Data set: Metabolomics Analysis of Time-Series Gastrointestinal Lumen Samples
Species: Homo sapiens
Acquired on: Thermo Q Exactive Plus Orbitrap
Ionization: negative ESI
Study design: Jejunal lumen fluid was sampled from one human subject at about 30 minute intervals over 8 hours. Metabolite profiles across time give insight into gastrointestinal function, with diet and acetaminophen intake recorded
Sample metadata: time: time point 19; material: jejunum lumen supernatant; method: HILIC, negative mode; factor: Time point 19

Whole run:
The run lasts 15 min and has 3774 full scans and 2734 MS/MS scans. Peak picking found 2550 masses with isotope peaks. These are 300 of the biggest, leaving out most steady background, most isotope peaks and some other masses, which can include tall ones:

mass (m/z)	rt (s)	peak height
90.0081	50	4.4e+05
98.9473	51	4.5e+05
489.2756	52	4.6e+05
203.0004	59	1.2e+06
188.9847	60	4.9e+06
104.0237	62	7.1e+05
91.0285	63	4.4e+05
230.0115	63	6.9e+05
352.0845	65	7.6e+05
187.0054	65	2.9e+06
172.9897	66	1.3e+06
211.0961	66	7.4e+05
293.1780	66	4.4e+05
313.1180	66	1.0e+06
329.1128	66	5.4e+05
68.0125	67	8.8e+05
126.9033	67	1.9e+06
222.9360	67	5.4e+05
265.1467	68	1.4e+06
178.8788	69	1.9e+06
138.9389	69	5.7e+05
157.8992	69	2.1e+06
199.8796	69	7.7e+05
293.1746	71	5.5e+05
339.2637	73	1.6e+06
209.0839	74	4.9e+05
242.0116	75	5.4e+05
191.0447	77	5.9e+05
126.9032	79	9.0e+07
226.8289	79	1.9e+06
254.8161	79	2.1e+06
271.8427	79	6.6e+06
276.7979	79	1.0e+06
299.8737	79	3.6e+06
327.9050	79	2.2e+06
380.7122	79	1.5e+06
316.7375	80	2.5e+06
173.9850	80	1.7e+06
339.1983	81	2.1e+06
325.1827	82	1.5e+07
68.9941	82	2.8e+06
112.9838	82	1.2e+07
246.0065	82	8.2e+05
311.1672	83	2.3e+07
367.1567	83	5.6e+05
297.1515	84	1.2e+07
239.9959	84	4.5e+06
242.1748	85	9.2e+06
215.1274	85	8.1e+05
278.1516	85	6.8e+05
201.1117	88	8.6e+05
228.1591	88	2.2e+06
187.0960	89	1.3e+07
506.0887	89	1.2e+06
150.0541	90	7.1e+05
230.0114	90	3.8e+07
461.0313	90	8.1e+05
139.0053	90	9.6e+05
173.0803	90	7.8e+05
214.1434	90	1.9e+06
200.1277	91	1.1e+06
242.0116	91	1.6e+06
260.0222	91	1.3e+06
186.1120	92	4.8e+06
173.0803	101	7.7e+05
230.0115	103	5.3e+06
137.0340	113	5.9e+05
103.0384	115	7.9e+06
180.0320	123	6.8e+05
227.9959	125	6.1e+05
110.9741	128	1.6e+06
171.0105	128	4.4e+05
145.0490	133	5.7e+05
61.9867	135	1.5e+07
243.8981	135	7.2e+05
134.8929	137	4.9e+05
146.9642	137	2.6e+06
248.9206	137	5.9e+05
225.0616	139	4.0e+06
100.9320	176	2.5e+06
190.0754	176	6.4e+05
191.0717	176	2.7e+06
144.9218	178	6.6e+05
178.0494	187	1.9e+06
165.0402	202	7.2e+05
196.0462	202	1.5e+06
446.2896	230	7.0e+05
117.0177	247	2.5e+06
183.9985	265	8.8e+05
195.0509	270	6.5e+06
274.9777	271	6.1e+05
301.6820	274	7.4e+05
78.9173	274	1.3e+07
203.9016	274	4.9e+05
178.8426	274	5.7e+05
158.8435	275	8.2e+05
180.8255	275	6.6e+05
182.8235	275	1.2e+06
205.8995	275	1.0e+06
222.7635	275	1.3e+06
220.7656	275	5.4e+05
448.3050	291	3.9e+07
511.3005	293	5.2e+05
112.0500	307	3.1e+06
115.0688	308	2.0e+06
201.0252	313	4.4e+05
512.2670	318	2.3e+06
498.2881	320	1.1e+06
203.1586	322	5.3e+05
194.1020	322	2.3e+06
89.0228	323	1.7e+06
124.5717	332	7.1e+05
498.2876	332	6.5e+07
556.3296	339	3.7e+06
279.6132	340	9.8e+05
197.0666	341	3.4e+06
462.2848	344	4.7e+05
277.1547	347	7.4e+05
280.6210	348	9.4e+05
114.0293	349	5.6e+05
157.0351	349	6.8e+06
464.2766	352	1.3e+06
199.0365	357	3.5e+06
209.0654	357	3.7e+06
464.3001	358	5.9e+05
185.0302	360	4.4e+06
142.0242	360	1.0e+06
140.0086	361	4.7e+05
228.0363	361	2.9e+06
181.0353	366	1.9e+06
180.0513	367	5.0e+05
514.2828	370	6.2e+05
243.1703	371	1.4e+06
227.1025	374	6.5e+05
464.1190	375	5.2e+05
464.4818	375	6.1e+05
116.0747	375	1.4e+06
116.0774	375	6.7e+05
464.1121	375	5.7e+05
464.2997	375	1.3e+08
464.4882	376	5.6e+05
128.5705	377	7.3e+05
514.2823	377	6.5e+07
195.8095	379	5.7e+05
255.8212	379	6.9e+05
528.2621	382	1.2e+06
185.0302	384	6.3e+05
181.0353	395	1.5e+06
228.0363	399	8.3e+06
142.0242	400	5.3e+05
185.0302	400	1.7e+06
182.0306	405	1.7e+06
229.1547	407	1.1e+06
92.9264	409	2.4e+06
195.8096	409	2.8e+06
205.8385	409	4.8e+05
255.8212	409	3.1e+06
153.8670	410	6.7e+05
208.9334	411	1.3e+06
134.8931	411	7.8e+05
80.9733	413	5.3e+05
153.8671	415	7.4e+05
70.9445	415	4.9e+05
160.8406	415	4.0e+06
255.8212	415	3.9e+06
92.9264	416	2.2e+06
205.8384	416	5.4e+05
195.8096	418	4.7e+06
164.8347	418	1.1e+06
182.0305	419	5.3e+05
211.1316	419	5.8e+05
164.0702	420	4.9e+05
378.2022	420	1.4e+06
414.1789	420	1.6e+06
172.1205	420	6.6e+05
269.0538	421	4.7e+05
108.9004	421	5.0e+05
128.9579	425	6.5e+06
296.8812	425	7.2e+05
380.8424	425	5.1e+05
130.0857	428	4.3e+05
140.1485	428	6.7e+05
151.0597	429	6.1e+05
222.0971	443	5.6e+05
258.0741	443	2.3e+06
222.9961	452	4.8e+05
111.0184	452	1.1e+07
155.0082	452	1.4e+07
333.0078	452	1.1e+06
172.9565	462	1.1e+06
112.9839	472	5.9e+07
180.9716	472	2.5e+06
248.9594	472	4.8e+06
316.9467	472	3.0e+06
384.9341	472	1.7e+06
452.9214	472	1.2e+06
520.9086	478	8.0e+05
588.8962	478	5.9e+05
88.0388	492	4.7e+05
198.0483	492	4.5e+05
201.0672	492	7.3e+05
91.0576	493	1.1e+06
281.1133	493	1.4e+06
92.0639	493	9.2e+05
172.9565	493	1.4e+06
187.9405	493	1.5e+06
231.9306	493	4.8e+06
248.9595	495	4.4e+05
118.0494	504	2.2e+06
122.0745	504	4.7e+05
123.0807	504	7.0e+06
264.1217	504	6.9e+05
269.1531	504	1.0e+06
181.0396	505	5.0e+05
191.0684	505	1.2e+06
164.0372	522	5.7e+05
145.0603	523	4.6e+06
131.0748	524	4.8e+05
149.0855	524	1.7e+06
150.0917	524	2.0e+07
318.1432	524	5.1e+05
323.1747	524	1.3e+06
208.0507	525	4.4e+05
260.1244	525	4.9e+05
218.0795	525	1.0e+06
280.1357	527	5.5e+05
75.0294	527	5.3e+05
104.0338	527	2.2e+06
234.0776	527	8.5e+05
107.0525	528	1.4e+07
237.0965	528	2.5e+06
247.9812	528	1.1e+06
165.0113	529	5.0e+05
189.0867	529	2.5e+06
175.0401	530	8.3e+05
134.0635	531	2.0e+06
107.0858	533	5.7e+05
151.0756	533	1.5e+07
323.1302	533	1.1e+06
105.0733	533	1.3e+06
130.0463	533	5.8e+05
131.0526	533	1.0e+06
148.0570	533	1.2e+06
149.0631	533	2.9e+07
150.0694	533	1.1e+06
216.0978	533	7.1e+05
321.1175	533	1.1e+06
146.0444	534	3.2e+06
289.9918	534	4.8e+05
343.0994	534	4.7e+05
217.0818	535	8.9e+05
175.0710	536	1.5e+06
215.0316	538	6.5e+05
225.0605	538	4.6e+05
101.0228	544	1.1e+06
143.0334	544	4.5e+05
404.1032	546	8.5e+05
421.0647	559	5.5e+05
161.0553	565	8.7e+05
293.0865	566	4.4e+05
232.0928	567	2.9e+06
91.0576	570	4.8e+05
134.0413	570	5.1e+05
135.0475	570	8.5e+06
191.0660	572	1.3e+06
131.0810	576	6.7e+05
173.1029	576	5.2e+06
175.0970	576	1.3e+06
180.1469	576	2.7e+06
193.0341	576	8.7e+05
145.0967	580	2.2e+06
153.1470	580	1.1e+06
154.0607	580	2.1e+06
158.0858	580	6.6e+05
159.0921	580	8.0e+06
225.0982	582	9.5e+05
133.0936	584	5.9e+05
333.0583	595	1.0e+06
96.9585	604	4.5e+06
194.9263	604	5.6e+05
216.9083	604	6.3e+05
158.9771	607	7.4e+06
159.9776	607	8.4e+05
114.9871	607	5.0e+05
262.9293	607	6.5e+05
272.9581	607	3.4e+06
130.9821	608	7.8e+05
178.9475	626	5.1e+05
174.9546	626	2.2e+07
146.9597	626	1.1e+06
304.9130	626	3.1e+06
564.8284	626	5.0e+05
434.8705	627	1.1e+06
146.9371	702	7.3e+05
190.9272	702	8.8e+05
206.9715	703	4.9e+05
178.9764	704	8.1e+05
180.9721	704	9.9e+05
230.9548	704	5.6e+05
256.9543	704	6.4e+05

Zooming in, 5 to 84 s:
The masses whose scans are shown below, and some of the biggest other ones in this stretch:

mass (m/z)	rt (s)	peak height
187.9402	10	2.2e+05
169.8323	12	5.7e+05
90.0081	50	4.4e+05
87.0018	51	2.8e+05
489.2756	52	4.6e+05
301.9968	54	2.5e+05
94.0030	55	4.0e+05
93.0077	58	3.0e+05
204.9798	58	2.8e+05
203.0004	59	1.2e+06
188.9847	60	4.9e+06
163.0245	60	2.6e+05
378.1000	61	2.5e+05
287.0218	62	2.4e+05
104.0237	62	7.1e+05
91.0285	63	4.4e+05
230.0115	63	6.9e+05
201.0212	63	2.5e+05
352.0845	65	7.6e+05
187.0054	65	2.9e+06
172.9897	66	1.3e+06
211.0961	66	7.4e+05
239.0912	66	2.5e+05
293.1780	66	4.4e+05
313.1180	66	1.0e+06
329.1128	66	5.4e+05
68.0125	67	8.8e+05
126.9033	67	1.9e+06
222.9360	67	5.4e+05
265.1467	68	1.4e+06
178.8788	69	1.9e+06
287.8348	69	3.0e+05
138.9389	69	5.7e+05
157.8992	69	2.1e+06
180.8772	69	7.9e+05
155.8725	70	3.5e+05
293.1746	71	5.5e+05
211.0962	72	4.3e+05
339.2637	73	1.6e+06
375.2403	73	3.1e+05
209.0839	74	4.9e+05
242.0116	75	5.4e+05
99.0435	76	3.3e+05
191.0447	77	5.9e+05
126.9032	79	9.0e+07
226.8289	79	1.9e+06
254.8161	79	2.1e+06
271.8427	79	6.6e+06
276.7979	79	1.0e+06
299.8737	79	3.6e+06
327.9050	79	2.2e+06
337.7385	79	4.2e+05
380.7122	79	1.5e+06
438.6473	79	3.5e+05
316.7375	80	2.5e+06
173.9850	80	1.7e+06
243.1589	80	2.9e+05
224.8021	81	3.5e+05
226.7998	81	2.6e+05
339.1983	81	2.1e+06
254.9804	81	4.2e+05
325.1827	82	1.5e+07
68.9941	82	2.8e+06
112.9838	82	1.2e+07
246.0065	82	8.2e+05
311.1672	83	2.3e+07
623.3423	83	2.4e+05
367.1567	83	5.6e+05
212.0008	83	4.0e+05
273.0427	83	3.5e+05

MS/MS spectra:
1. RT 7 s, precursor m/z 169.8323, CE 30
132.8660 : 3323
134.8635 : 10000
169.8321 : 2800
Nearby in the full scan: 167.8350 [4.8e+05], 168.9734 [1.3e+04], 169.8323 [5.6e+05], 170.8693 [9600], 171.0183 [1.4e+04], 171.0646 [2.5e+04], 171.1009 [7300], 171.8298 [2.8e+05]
Reads as inorganic or metal-containing ion. A better scan would help confirm this. Estimated probability 0.78.

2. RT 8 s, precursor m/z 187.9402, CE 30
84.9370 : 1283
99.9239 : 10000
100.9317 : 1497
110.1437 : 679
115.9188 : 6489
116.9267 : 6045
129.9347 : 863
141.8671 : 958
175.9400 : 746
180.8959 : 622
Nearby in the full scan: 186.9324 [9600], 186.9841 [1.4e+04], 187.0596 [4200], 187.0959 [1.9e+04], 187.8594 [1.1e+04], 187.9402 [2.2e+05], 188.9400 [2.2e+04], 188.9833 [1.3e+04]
Reads as inorganic or metal-containing ion. Estimated probability 0.80.

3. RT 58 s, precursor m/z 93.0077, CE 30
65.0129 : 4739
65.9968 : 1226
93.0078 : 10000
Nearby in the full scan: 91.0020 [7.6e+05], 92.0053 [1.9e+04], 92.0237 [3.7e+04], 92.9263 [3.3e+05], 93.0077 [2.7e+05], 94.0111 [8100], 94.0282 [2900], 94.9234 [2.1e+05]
Ion C4HN2O-, likely [M-H]- of C4H2N2O; structure open. A better scan would help confirm this. Estimated probability 0.71. The spectrum may be mixed.
Peak formulas, by exact mass: 93.0078: precursor | 65.9968: C3NO- loss of HCN | 65.0129: C3HN2- loss of CO

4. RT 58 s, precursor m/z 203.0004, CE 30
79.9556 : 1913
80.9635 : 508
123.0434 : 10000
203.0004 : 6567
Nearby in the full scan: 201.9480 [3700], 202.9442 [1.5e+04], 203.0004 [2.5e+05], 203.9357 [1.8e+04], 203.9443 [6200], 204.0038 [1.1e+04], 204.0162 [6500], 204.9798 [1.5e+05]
Ion C7H7O5S-, likely [M-H]- of C7H8O5S; structure open. Estimated probability 1.00. Likely class: Organic sulfuric acids and derivatives.
Peak formulas, by exact mass: 203.0004: precursor | 123.0434: C7H7O2- loss of SO3 | 80.9635: HO3S-

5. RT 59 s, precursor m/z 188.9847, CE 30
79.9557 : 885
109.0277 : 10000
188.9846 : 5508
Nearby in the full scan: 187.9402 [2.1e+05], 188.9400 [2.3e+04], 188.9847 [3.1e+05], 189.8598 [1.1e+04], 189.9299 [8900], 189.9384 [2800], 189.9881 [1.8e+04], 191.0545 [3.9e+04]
Ion formula C6H5O5S-; adduct and structure open. Estimated probability 1.00.
Peak formulas, by exact mass: 188.9846: precursor | 109.0277: C6H5O2- loss of SO3

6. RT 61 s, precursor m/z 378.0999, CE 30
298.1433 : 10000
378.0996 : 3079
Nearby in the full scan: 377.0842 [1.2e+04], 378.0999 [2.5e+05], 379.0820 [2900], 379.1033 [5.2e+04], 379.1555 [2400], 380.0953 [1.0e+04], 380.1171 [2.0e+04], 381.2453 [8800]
Ion C18H20NO6S-, likely [M-H]- of C18H21NO6S; structure open. A better scan would help confirm this. Estimated probability 0.90.
Peak formulas, by exact mass: 378.0996: precursor | 298.1433: C18H20NO3- loss of SO3

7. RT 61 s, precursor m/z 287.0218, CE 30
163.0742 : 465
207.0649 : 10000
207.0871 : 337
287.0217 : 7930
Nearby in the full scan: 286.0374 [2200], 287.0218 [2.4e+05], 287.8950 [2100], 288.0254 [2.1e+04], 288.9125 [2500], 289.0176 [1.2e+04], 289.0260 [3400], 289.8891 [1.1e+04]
Ion C11H11O7S-, likely [M-H]- of C11H12O7S; structure open. Estimated probability 0.99.
Peak formulas, by exact mass: 287.0217: precursor | 207.0649: C11H11O4- loss of SO3 | 163.0742: C10H11O2-
Ranked candidates for C11H12O7S [M-H]-: O=C1CCC(Cc2ccc(OS(=O)(=O)O)c(O)c2)O1: 0.22 | O=C1CCC(Cc2ccc(O)c(OS(=O)(=O)O)c2)O1: 0.12 | none of these: 0.66

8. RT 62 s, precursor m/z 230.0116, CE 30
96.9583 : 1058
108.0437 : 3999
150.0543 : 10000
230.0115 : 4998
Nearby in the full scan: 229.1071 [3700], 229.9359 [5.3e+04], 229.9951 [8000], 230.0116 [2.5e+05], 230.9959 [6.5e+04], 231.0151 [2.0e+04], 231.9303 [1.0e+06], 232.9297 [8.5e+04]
Ion C8H8NO5S-, likely [M-H]- of C8H9NO5S; structure open. Estimated probability 0.98.
Peak formulas, by exact mass: 230.0115: precursor | 150.0543: C8H8NO2- loss of SO3 | 108.0437: C6H6NO- | 96.9583: HO4S-
Ranked candidates for C8H9NO5S [M-H]-: (3-acetamidophenyl) hydrogen sulfate, CC(=O)Nc1cccc(OS(=O)(=O)O)c1: 0.10 | Captan SO3, O=C1N=C(OS(=O)(=O)O)C2CC=CCC12: 0.06 | NC(=O)Cc1cccc(OS(=O)(=O)O)c1 (in silico): 0.05 | none of these: 0.79

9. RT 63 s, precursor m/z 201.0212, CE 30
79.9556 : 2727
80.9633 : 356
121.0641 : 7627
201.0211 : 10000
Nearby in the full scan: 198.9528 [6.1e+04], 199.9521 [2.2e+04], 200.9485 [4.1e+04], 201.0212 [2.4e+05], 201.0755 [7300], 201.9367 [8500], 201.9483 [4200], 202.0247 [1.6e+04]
Ion C8H9O4S-, likely [M-H]- of C8H10O4S; structure open. Estimated probability 0.88. Likely class: Organic sulfuric acids and derivatives.
Peak formulas, by exact mass: 201.0211: precursor | 121.0641: C8H9O- loss of SO3 | 80.9633: HO3S-
Ranked candidates for C8H10O4S [M-H]-: 4-ethylphenyl hydrogen sulfate, CCc1ccc(OS(=O)(=O)O)cc1: 0.20 | 3-ethylphenyl sulfate, CCc1cccc(OS(=O)(=O)O)c1: 0.05 | 2,5-dimethylphenyl hydrogen sulfate, Cc1ccc(C)c(OS(=O)(=O)O)c1: 0.03 | none of these: 0.72

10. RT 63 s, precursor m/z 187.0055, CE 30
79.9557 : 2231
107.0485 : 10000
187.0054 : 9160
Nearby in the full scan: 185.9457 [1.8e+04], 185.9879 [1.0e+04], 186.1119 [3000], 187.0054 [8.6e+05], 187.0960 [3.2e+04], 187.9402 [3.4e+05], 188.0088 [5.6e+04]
Ion C7H7O4S-, likely [M-H]- of C7H8O4S; structure open. Estimated probability 1.00. Likely class: Organic sulfuric acids and derivatives.
Peak formulas, by exact mass: 187.0054: precursor | 107.0485: C7H7O- loss of SO3
Ranked candidates for C7H8O4S [M-H]-: p-Cresol sulfate, Cc1ccc(OS(=O)(=O)O)cc1: 0.31 | (3-methylphenyl) hydrogen sulfate, Cc1cccc(OS(=O)(=O)O)c1: 0.10 | o-cresol sulfate, Cc1ccccc1OS(=O)(=O)O: 0.08 | none of these: 0.51

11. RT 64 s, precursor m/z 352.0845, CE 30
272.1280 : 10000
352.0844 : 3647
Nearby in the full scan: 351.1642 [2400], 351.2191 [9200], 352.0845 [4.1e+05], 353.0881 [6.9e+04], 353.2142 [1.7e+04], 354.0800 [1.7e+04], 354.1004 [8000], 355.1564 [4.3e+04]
Ion C16H18NO6S-, likely [M-H]- of C16H19NO6S; structure open. A better scan would help confirm this. Estimated probability 0.90.
Peak formulas, by exact mass: 352.0844: precursor | 272.1280: C16H18NO3- loss of SO3

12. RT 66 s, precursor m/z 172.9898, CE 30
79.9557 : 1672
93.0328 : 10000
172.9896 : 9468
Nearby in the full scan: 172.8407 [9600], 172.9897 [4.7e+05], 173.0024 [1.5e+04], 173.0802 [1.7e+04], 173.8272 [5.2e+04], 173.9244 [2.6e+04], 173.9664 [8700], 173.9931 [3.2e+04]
[M-H]- of C6H6O4S, probably Phenylsulfate, O=S(=O)(O)Oc1ccccc1. Estimated probability 0.78.
Peak formulas, by exact mass: 172.9896: precursor | 93.0328: C6H5O- (*Oc1ccccc1)
Ranked candidates for C6H6O4S [M-H]-: Phenylsulfate, O=S(=O)(O)Oc1ccccc1: 0.78 | O-phenolsulfonic acid, O=S(=O)(O)c1ccccc1O: 0.05 | none of these: 0.17

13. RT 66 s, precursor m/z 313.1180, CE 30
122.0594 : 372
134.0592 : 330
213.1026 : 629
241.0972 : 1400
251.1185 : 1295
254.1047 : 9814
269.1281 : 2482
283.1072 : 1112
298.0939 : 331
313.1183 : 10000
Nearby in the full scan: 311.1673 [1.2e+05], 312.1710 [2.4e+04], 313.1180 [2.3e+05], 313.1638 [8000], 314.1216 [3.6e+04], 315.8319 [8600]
Best ion formula, uncertain: C17H17N2O4-. A better scan would help confirm this. Estimated probability 0.88.
Peak formulas, by exact mass: 313.1183: precursor | 283.1072: C16H15N2O3- loss of CH2O | 269.1281: C16H17N2O2- loss of CO2 | 251.1185: C16H15N2O- loss of CH2O3 | 241.0972: C14H13N2O2- loss of C3H4O2 | 213.1026: C13H13N2O-
Ranked candidates for C17H18N2O4 [M-H]-: COc1ccc2[nH]c3c(c2c1)CCN1C(=O)CC(C(=O)O)C31C (in silico): 0.06 | C=CC1=C(C)C(=Cc2[nH]c(C=O)c(CCC(=O)O)c2C)NC1=O: 0.04 | CCC1=C(C)C(=O)n2c1cc1c(C)c(CC(=O)O)c(C)n1c2=O: 0.03 | none of these: 0.87

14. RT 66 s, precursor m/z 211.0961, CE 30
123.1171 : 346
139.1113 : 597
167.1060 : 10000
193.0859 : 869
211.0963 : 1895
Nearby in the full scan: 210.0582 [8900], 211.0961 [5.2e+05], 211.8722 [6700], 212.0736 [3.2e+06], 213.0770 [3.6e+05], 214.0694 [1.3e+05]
Best ion formula, uncertain: C11H15O4-. Estimated probability 0.63.
Peak formulas, by exact mass: 211.0963: precursor | 193.0859: C11H13O3- loss of H2O | 167.1060: C10H15O2- loss of CO2 | 139.1113: C9H15O- loss of C2O3
Ranked candidates for C11H16O4 [M-H]-: Methylenolactocin, C=C1C(=O)OC(CCCCC)C1C(=O)O: 0.16 | 4-pentyl-3,3a,4,6a-tetrahydrofuro[2,3-c]furan-2,6-dione, CCCCCC1OC(=O)C2OC(=O)CC12: 0.07 | none of these: 0.77

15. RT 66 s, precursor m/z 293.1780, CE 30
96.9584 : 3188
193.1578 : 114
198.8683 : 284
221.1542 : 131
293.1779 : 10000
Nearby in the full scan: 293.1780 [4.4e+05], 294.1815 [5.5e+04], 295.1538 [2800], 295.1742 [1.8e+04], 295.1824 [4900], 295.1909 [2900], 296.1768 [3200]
Ion C14H29O4S-, likely [M-H]- of C14H30O4S; structure open. Estimated probability 0.95. Likely class: Organic sulfuric acids and derivatives.
Peak formulas, by exact mass: 293.1779: precursor | 96.9584: HO4S-

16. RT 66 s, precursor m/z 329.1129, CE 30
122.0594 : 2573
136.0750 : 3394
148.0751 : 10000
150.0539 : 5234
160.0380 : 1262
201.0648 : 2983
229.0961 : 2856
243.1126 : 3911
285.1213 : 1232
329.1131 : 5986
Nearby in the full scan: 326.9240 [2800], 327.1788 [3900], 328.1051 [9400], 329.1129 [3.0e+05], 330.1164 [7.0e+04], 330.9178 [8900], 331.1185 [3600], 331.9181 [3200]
Best ion formula, uncertain: C17H17N2O5-. Estimated probability 0.74.
Peak formulas, by exact mass: 329.1131: precursor | 285.1213: C16H17N2O3- loss of CO2 | 243.1126: C14H15N2O2- loss of C3H2O3 | 229.0961: C13H13N2O2- | 201.0648: C11H9N2O2- | 160.0380: C9H6NO2- | 150.0539: C8H8NO2- | 148.0751: C9H10NO- | 136.0750: C8H10NO- | 122.0594: C7H8NO-

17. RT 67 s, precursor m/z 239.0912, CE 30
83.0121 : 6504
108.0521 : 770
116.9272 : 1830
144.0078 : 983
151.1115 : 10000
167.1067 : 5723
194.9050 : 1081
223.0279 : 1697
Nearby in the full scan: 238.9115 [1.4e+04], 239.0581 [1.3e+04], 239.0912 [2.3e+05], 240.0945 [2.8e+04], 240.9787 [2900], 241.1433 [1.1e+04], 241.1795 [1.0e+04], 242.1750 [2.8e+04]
Ion C12H15O5-, likely [M-H]- of C12H16O5; structure open. Estimated probability 0.96.
Peak formulas, by exact mass: 167.1067: C10H15O2- loss of C2O3 | 151.1115: C10H15O- loss of C2O4 | 83.0121: C4H3O2-

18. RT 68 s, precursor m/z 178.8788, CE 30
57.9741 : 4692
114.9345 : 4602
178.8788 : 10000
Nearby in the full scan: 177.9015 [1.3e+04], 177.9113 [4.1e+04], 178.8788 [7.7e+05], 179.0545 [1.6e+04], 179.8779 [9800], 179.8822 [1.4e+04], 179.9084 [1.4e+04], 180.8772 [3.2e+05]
Reads as inorganic or metal-containing ion. A better scan would help confirm this. Estimated probability 0.78.

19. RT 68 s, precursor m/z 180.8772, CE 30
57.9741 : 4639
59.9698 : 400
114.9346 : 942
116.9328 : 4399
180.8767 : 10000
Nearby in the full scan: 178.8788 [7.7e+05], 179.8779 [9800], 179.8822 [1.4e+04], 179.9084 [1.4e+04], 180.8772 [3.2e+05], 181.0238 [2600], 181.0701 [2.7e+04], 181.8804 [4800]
Reads as inorganic or metal-containing ion. Estimated probability 0.80.

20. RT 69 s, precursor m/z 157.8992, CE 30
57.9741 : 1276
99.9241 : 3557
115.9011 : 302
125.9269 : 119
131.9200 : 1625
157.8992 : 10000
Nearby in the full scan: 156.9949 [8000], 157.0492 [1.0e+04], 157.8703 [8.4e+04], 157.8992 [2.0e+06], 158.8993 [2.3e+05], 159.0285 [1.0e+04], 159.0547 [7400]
Reads as inorganic or metal-containing ion. Estimated probability 0.80.

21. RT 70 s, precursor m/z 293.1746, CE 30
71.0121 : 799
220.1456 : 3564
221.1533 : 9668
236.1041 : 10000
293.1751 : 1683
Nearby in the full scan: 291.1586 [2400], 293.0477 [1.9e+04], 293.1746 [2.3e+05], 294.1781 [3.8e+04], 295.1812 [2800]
Ion C17H25O4-, likely [M-H]- of C17H26O4; structure open. Estimated probability 0.99.
Peak formulas, by exact mass: 293.1751: precursor | 221.1533: C14H21O2- loss of C3H4O2 | 71.0121: C3H3O2-
Ranked candidates for C17H26O4 [M-H]-: CC(C)(C)C1=CC(O)(CCC(=O)O)C=C(C(C)(C)C)C1=O: 0.37 | CCOC(=O)C1=CC(O)(C(C)(C)C)C(=O)C(C(C)(C)C)=C1: 0.04 | (3,5-ditert-butyl-4-hydroxyphenyl) 3-hydroxypropanoate, CC(C)(C)c1cc(OC(=O)CCO)cc(C(C)(C)C)c1O: 0.04 | none of these: 0.55

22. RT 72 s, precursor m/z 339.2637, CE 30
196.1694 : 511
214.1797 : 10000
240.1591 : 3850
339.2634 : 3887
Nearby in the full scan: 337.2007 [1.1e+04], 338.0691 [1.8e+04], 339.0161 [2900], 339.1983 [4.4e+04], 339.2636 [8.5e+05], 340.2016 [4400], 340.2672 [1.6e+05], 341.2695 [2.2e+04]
[M-H]- of C19H36N2O3; probably CUDA (internal standard), O=C(O)CCCCCCCCCCCNC(=O)NC1CCCCC1 or a near isomer. Estimated probability 0.84.
Peak formulas, by exact mass: 339.2634: precursor | 240.1591: C13H22NO3- loss of C6H13N | 214.1797: C12H24NO2- | 196.1694: C12H22NO-
Ranked candidates for C19H36N2O3 [M-H]-: CUDA (internal standard), O=C(O)CCCCCCCCCCCNC(=O)NC1CCCCC1: 0.38 | none of these: 0.62

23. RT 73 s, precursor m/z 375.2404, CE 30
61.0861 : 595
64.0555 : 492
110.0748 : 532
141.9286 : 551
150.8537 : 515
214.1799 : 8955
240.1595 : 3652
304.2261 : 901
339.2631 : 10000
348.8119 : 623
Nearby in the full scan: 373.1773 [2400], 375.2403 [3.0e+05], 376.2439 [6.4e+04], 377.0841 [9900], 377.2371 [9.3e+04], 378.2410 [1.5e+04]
Comes out with scan 22, and the two masses fit one molecule, C19H36N2O3, as [M-H]- there and [M+Cl]- here. The ion is then C19H36ClN2O3-.
Peak formulas, by exact mass: 339.2631: C19H35N2O3- loss of HCl | 240.1595: C13H22NO3- | 214.1799: C12H24NO2-
Ranked candidates for C19H36N2O3 [M+Cl]-: CUDA (internal standard), O=C(O)CCCCCCCCCCCNC(=O)NC1CCCCC1: 0.08 | CCC=CCCNC(=O)NCCCCCCCCCCCC(=O)O (in silico): 0.03 | none of these: 0.89

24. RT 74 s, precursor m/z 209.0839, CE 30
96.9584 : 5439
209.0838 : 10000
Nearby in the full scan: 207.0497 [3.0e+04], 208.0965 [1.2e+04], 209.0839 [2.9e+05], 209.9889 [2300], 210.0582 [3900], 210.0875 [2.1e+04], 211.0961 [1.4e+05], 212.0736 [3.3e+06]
Ion C8H17O4S-, likely [M-H]- of C8H18O4S; structure open. Estimated probability 0.78. Likely class: Organic sulfuric acids and derivatives.
Peak formulas, by exact mass: 209.0838: precursor | 96.9584: HO4S-
Ranked candidates for C8H18O4S [M-H]-: 2-methylheptyl hydrogen sulfate, CCCCCC(C)COS(=O)(=O)O: 0.15 | 2-Ethylhexyl sulfate, CCCCC(CC)COS(=O)(=O)O: 0.06 | Octyl sulfate, CCCCCCCCOS(=O)(=O)O: 0.05 | none of these: 0.74

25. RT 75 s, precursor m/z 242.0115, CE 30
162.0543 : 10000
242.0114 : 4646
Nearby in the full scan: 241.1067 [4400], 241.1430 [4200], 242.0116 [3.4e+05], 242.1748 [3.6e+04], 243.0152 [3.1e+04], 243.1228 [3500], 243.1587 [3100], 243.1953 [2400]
Ion C9H8NO5S-, likely [M-H]- of C9H9NO5S; structure open. Estimated probability 0.99. Likely class: Organic sulfuric acids and derivatives.
Peak formulas, by exact mass: 242.0114: precursor | 162.0543: C9H8NO2- loss of SO3

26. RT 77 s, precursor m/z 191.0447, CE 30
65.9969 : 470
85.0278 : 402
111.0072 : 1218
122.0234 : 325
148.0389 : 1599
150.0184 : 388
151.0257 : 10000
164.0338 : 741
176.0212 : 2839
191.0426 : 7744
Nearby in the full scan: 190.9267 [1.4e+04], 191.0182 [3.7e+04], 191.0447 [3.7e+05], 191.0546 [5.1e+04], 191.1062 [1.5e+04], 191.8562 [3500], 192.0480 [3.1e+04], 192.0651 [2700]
C9H7N2O3- fits the precursor's mass; [M-H]- of C9H8N2O3. Structure not assigned.
Peak formulas, by exact mass: 191.0426: precursor | 164.0338: C8H6NO3- loss of HCN | 148.0389: C8H6NO2- loss of HNCO | 111.0072: C5H3O3- loss of C4H4N2 | 65.9969: C3NO-

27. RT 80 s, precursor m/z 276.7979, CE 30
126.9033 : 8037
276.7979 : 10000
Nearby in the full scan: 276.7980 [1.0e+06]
Reads as inorganic or metal-containing ion. Estimated probability 0.65.

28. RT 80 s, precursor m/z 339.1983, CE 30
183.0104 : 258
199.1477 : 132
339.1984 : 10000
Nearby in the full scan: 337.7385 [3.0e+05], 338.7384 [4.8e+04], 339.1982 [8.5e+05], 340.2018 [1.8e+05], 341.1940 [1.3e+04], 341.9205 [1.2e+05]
Ion C19H31O3S-, likely [M-H]- of C19H32O3S; structure open. A better scan would help confirm this. Estimated probability 0.83.
Peak formulas, by exact mass: 339.1984: precursor | 199.1477: C15H19- | 183.0104: C8H7O3S-
Ranked candidates for C19H32O3S [M-H]-: 4-tridecylbenzenesulfonic acid, CCCCCCCCCCCCCc1ccc(S(=O)(=O)O)cc1: 0.34 | 4-tridecan-3-ylbenzenesulfonic acid, CCCCCCCCCCC(CC)c1ccc(S(=O)(=O)O)cc1: 0.03 | none of these: 0.63

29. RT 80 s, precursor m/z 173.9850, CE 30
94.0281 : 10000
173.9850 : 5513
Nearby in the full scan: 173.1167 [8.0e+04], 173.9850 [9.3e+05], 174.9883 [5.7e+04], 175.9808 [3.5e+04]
Ion C5H4NO4S-, likely [M-H]- of C5H5NO4S; structure open. A better scan would help confirm this. Estimated probability 0.74.
Peak formulas, by exact mass: 173.9850: precursor | 94.0281: C5H4NO- loss of SO3

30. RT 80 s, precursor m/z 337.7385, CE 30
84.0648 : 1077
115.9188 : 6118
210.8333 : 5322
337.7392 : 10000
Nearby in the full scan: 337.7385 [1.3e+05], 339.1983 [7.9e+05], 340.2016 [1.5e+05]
Reads as inorganic or metal-containing ion. A better scan would help confirm this. Estimated probability 0.78.

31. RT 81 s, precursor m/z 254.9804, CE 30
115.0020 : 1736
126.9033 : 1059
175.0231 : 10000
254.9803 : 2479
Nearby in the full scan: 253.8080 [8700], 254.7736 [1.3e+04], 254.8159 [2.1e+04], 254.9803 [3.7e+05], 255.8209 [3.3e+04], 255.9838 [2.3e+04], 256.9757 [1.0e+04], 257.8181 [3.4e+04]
Ion C6H7O9S-, likely [M-H]- of C6H8O9S; structure open. Estimated probability 0.98.
Peak formulas, by exact mass: 254.9803: precursor | 175.0231: C6H7O6- loss of SO3 | 115.0020: C4H3O4-
Ranked candidates for C6H8O9S [M-H]-: ascorbic acid 2-sulfate, O=C1OC(C(O)CO)C(O)=C1OS(=O)(=O)O: 0.24 | Ascorbic acid 3-sulfate, O=C1OC(C(O)CO)C(OS(=O)(=O)O)=C1O: 0.08 | none of these: 0.68

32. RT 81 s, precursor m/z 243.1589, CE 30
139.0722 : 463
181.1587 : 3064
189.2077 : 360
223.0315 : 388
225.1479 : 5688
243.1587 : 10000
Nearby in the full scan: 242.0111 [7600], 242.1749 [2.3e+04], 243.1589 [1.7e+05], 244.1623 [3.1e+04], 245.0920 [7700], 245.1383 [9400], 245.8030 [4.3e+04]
Tentatively Brassylic acid, O=C(O)CCCCCCCCCCCC(=O)O or a related isomer (C13H24O4, [M-H]-). Estimated probability 0.57. Likely class: Fatty Acyls.
Peak formulas, by exact mass: 243.1587: precursor | 225.1479: C13H21O3- loss of H2O | 181.1587: C12H21O- loss of CH2O3
Ranked candidates for C13H24O4 [M-H]-: Brassylic acid, O=C(O)CCCCCCCCCCCC(=O)O: 0.44 | none of these: 0.56

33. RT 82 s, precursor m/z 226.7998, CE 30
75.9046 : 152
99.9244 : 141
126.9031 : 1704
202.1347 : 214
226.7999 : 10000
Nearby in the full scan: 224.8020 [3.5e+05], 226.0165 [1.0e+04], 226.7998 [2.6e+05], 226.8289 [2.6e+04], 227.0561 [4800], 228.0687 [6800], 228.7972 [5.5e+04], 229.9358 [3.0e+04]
Reads as inorganic or metal-containing ion. Estimated probability 0.65.

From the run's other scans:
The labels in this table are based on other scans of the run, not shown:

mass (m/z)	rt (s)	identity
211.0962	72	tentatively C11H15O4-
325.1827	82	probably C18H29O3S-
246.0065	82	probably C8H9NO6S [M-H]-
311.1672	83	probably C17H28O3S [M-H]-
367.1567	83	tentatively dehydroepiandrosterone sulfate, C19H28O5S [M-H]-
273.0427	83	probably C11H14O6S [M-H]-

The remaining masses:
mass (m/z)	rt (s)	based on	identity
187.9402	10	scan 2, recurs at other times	probably an inorganic or metal-containing ion (perhaps background, or a peak's tail)
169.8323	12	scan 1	probably an inorganic or metal-containing ion
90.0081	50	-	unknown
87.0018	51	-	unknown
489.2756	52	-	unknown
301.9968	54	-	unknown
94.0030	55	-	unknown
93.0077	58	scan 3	probably C4H2N2O [M-H]- (the spectrum may be mixed)
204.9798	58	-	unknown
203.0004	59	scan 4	probably C7H8O5S [M-H]-
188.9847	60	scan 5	C6H5O5S-
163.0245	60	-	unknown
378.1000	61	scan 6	probably C18H21NO6S [M-H]-
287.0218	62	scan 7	probably C11H12O7S [M-H]-
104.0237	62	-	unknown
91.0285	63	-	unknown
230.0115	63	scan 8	probably C8H9NO5S [M-H]-
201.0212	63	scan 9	probably C8H10O4S [M-H]-
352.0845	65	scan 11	probably C16H19NO6S [M-H]-
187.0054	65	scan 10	probably C7H8O4S [M-H]-
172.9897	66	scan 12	likely Phenylsulfate, C6H6O4S [M-H]-
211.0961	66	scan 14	tentatively C11H15O4-
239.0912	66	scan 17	probably C12H16O5 [M-H]-
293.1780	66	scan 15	probably C14H30O4S [M-H]-
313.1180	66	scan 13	tentatively C17H17N2O4-
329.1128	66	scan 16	tentatively C17H17N2O5-
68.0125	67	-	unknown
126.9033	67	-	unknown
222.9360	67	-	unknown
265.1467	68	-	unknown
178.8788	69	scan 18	probably an inorganic or metal-containing ion
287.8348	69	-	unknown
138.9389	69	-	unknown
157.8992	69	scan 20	probably an inorganic or metal-containing ion
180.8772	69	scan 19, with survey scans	probably an isotope peak of 178.8788
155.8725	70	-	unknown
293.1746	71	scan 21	probably C17H26O4 [M-H]-
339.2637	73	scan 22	likely CUDA (internal standard) or an isomer, C19H36N2O3 [M-H]-, often an added standard
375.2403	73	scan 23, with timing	probably [M+Cl]- of the molecule that gives 339.2637 (likely CUDA (internal standard) or an isomer), often an added standard
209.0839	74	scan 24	probably C8H18O4S [M-H]-
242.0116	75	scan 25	probably C9H9NO5S [M-H]-
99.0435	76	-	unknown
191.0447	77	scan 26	probably C9H8N2O3 [M-H]-
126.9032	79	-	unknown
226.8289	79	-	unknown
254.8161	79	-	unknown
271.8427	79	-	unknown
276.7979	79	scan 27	probably an inorganic or metal-containing ion
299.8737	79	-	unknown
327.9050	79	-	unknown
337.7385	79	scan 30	probably an inorganic or metal-containing ion
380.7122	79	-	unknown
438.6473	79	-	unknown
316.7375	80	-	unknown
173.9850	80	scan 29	probably C5H5NO4S [M-H]-
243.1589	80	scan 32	tentatively Brassylic acid or an isomer, C13H24O4 [M-H]-, usually a lab contaminant
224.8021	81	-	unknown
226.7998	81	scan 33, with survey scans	probably an isotope peak of 224.8021
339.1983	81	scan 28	probably C19H32O3S [M-H]-
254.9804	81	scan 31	probably C6H8O9S [M-H]-
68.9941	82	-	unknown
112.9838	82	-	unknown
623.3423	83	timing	probably [2M-H]- of the molecule that gives 311.1672 (C17H28O3S)
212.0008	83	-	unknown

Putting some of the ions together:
- At 73 s, 2 masses probably come from one molecule, likely CUDA (internal standard) or an isomer (C19H36N2O3), often an added standard: 339.2637 [M-H]- and 375.2403 [M+Cl]-.
- At 83 s, 2 masses probably come from one molecule, C17H28O3S: 311.1672 [M-H]- and 623.3423 [2M-H]-.